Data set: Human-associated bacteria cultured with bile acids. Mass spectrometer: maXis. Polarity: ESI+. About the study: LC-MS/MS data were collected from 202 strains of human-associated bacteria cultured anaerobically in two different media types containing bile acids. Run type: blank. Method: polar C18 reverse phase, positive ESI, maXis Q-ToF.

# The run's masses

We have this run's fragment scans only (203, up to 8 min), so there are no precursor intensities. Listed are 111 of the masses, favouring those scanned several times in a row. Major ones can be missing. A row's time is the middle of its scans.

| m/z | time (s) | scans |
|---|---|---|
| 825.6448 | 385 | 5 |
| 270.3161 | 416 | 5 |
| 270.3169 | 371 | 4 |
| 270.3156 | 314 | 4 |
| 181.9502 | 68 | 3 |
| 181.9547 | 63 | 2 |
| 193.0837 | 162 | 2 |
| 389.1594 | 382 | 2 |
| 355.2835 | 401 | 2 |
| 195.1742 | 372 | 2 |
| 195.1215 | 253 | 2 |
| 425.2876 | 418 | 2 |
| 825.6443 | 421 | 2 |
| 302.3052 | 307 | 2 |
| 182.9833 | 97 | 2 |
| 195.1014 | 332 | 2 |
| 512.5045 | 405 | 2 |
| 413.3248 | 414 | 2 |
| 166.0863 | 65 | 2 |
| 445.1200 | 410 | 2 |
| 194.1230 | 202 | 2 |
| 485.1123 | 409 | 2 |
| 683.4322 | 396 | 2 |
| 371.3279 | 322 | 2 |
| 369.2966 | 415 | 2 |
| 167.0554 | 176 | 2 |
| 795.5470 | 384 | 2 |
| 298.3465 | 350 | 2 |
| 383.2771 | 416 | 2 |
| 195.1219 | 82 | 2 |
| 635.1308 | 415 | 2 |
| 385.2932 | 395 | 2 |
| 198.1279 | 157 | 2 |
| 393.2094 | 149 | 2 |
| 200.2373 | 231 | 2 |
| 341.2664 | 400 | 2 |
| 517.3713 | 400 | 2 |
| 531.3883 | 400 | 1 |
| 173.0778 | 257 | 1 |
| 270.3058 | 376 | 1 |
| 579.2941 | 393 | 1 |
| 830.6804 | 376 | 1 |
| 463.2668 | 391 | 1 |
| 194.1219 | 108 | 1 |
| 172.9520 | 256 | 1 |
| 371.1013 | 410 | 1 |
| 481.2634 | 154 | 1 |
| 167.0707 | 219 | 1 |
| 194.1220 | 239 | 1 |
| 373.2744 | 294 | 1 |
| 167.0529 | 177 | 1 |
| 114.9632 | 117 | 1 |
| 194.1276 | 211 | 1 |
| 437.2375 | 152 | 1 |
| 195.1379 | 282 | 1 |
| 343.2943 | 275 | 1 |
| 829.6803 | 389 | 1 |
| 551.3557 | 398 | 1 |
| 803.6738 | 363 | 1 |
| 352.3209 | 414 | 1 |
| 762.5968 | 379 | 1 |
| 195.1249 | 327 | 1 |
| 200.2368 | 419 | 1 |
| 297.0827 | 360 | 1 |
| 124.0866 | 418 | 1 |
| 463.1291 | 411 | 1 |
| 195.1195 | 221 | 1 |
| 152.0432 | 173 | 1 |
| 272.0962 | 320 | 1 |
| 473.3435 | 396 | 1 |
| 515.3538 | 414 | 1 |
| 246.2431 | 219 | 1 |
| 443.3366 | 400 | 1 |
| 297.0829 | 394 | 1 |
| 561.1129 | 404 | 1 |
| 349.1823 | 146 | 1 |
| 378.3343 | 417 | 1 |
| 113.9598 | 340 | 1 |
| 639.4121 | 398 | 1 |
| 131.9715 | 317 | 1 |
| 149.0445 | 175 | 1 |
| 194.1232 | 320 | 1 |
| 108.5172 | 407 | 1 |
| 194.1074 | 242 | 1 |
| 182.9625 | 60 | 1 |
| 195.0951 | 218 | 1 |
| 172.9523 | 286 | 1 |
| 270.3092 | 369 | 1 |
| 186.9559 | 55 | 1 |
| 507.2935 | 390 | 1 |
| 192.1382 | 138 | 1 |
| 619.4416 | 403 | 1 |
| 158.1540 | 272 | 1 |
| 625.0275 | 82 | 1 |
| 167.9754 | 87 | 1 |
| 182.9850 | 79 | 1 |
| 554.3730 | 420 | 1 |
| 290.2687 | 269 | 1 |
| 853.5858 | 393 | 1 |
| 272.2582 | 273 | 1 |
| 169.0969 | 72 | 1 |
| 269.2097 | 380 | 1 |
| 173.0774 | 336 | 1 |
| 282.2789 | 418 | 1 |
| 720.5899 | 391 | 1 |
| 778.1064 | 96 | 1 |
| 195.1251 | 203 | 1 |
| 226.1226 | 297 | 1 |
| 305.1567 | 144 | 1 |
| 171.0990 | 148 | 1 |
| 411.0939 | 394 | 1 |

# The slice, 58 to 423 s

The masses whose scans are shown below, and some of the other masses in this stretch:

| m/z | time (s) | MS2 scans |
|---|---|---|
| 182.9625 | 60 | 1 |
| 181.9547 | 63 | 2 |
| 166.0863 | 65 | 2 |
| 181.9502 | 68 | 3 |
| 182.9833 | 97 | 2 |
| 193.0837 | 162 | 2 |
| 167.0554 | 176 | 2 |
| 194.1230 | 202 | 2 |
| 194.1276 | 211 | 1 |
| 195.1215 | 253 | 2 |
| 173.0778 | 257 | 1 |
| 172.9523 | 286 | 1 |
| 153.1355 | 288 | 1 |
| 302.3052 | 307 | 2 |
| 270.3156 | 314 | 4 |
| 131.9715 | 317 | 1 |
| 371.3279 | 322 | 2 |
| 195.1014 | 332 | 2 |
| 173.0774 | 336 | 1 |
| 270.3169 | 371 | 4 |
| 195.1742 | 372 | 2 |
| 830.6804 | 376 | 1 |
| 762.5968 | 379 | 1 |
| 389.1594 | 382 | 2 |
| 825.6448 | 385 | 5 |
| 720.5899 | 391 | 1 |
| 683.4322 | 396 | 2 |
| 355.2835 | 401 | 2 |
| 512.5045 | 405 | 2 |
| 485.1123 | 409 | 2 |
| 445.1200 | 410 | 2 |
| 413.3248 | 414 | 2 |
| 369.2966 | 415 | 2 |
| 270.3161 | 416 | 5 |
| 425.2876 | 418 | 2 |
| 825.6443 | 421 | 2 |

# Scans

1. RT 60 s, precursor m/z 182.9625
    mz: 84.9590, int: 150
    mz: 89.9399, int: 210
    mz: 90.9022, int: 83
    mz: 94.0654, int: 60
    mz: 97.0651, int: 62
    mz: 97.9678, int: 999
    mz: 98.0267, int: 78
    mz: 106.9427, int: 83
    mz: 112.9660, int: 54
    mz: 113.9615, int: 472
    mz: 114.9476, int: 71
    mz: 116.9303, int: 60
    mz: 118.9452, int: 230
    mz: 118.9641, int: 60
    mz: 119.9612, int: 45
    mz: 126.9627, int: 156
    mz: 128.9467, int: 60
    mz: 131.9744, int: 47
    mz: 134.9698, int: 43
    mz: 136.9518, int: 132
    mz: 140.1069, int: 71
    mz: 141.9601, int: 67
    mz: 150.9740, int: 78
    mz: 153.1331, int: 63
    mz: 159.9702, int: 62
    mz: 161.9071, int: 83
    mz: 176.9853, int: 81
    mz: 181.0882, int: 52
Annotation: Reads as inorganic or metal-containing ion. Estimated probability 0.65.

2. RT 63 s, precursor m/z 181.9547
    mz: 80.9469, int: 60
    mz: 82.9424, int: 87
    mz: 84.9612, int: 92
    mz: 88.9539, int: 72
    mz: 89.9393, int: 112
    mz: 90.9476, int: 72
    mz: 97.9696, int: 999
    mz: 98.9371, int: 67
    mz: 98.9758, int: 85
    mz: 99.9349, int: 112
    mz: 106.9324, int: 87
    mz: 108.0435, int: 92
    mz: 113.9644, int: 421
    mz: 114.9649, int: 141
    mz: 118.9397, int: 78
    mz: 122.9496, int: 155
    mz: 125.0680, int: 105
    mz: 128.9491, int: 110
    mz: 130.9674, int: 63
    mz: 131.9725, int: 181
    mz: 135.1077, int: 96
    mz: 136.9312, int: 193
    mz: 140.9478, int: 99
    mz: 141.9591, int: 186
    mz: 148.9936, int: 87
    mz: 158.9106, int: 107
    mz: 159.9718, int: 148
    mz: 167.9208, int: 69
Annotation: Reads as inorganic or metal-containing ion. Estimated probability 0.65.

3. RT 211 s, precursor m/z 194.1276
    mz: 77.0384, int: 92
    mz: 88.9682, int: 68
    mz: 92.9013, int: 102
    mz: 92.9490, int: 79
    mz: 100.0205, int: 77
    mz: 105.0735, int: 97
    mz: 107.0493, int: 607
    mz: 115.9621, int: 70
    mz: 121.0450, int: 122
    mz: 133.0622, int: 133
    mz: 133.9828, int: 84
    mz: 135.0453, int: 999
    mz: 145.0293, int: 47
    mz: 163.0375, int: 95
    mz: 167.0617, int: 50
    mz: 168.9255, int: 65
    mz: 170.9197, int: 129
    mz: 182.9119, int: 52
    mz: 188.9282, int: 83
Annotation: Best ion formula, uncertain: C10H16N3O+. The call may need more than this one scan. Much of the strong signal is not assigned to this ion.

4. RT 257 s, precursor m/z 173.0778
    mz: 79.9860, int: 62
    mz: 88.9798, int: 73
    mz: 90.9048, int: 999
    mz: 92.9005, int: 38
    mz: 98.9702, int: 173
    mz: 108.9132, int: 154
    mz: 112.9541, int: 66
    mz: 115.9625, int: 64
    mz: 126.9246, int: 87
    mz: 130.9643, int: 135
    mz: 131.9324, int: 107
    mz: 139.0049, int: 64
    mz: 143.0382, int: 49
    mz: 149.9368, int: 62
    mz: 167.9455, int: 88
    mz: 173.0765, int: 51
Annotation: Reads as inorganic or metal-containing ion. Estimated probability 0.80.

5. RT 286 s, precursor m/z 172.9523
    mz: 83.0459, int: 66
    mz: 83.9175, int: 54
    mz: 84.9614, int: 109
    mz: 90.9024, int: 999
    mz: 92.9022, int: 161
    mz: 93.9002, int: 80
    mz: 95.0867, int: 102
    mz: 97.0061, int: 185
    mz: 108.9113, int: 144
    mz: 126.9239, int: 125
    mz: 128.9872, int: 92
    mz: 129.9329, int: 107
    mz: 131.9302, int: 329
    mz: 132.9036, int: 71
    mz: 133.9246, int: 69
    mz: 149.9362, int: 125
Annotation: Reads as inorganic or metal-containing ion. Estimated probability 0.80.

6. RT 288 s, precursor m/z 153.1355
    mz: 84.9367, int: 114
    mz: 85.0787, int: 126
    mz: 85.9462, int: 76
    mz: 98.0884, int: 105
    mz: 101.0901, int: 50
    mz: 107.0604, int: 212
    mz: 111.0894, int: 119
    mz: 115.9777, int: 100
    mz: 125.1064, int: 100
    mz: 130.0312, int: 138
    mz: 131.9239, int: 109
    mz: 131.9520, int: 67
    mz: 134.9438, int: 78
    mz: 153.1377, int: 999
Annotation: Precursor loses C3H6 to 111.0894.

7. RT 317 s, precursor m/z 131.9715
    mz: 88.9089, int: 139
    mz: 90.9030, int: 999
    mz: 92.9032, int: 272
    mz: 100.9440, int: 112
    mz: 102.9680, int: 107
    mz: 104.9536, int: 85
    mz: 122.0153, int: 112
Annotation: Reads as inorganic or metal-containing ion. Estimated probability 0.65.

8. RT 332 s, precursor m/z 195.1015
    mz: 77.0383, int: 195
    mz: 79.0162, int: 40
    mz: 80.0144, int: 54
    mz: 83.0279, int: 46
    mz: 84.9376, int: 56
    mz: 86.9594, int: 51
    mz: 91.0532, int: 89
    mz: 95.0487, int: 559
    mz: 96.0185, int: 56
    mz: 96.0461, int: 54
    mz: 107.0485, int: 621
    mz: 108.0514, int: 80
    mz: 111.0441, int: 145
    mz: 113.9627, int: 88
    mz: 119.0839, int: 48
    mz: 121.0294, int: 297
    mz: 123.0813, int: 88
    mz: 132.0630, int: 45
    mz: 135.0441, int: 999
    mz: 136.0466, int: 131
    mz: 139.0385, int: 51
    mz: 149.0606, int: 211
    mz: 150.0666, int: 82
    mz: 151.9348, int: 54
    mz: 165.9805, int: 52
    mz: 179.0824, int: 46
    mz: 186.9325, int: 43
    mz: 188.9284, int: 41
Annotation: C11H15O3+; most likely C11H14O3 as [M+H]+. No structure assigned. Estimated probability 0.94.
Peak assignments: m/z 77.0383 C6H5+; m/z 91.0532 C7H7+; m/z 95.0487 C6H7O+; m/z 107.0485 C7H7O+ (loss of C4H8O2); m/z 111.0441 C6H7O2+ (loss of C5H8O); m/z 121.0294 C7H5O2+ (loss of C4H10O); m/z 123.0813 C8H11O+ (loss of C3H4O2); m/z 135.0441 C8H7O2+ (loss of C3H8O); m/z 139.0385 C7H7O3+ (loss of C4H8); m/z 149.0606 C9H9O2+ (loss of C2H6O)
Ranked candidates for C11H14O3 [M+H]+: Ethyl 4-ethoxybenzoate, CCOC(=O)c1ccc(OCC)cc1: 17%; 1-(4-ethoxyphenyl)-2-methoxyethanone, CCOc1ccc(C(=O)COC)cc1: 3%; other: 80%

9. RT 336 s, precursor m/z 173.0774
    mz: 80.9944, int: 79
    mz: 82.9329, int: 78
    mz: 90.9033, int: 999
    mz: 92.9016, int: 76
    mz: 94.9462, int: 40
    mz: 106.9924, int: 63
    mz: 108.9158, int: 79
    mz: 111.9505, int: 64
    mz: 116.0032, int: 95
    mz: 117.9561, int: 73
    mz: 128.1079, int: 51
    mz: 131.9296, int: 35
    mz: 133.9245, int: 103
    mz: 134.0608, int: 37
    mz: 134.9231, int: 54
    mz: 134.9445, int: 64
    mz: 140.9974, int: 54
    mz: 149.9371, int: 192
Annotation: Reads as inorganic or metal-containing ion. Estimated probability 0.80.

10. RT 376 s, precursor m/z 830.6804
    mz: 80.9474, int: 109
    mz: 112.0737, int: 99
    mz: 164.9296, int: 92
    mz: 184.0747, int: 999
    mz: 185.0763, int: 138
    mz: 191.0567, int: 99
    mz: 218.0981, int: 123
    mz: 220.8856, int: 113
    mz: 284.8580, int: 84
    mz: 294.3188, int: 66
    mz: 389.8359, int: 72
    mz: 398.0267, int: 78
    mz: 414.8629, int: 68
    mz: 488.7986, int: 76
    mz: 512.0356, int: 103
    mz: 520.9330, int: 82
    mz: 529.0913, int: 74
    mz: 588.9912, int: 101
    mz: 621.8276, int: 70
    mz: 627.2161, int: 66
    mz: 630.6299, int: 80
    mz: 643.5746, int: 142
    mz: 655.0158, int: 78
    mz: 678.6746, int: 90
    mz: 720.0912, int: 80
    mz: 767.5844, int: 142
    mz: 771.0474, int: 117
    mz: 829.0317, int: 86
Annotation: Best ion formula, uncertain: C47H94N2O7P+. The selected precursor is its M+1 isotope peak.

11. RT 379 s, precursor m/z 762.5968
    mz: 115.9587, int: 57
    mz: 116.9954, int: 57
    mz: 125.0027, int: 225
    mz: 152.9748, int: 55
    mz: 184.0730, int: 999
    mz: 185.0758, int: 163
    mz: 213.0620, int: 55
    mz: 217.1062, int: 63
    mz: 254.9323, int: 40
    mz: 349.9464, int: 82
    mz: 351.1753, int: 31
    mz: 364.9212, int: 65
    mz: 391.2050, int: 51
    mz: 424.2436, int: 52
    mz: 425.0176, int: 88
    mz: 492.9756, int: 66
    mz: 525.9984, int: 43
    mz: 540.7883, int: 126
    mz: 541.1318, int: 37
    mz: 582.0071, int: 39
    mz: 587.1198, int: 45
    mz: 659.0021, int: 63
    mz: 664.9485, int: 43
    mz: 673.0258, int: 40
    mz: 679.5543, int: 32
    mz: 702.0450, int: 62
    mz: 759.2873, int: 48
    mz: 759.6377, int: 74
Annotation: Level 3: PC 34:0 | C42H84NO8P | [M+H]+.
Peak assignments: m/z 184.0730 C5H15NO4P+; m/z 217.1062 C10H17O5+; m/z 424.2436 C19H39NO7P+

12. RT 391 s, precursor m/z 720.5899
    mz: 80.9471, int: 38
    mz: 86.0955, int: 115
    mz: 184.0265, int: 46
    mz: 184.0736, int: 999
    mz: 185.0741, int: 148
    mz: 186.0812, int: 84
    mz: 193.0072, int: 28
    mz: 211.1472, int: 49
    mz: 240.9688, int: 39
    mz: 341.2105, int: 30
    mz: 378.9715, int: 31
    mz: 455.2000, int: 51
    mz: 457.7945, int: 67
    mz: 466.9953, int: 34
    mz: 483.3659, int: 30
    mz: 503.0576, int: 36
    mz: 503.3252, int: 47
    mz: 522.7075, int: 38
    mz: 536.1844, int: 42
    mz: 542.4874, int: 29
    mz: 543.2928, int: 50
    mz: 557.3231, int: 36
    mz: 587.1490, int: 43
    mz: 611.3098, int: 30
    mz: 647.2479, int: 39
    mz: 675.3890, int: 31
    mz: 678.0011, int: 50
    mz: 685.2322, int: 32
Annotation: [M+H]+ of PC O-32:0, C40H82NO7P (rule-based lipid annotation). Sum composition; the individual chains are not resolved.
Peak assignments: m/z 86.0955 C5H12N+; m/z 184.0736 C5H15NO4P+; m/z 211.1472 C16H19+

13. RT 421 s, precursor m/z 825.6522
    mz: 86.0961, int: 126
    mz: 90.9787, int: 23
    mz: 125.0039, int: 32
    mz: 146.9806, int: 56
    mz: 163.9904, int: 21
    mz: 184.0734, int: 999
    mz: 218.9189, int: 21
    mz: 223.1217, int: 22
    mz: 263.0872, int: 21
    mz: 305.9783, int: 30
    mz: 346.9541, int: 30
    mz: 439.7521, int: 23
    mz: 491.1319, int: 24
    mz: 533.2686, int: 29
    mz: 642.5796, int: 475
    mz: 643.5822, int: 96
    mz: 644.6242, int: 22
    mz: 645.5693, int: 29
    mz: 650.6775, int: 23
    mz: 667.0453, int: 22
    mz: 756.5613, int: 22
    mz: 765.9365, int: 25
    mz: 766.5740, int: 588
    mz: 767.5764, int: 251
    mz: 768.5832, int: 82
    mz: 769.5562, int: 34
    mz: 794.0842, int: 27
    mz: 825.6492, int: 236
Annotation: Ion formula C45H91N2NaO7P+; adduct and structure open. Estimated probability 0.92.
Peak assignments: m/z 86.0961 C5H12N+; m/z 766.5740 C42H82NNaO7P+ (loss of C3H9N); m/z 768.5832 C42H84NNaO7P+ (loss of C3H7N); m/z 825.6492 precursor

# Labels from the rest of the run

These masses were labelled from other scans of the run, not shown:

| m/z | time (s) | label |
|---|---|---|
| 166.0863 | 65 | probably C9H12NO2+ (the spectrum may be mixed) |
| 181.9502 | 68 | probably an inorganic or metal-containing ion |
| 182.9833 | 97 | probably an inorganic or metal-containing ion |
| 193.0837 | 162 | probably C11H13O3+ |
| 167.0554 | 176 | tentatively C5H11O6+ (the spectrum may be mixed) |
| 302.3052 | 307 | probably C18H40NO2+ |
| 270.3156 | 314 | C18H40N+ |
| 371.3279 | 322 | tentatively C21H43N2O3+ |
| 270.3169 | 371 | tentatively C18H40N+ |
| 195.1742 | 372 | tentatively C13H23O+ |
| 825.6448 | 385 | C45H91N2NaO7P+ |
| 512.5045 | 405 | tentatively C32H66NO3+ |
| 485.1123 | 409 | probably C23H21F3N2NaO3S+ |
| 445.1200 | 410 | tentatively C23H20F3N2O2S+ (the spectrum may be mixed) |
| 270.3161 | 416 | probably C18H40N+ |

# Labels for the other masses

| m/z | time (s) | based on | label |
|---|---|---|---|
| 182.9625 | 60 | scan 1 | probably an inorganic or metal-containing ion |
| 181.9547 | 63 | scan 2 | probably an inorganic or metal-containing ion |
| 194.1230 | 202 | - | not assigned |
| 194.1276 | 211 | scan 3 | tentatively C10H16N3O+ (the spectrum may be mixed) |
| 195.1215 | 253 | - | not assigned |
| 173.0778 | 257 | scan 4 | probably an inorganic or metal-containing ion |
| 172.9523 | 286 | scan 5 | probably an inorganic or metal-containing ion |
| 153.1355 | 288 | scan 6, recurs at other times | not assigned (perhaps background, or a peak's tail) |
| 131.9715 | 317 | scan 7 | probably an inorganic or metal-containing ion |
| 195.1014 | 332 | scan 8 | probably C11H14O3 [M+H]+ |
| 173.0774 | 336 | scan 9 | probably an inorganic or metal-containing ion |
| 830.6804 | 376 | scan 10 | perhaps an isotope peak of C47H94N2O7P+ |
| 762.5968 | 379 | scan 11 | PC 34:0, C42H84NO8P [M+H]+ |
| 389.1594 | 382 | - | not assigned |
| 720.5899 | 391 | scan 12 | PC O-32:0, C40H82NO7P [M+H]+ |
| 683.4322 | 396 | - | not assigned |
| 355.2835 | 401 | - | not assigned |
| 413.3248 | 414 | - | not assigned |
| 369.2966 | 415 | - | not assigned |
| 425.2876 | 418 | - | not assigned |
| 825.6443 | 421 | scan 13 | C45H91N2NaO7P+ |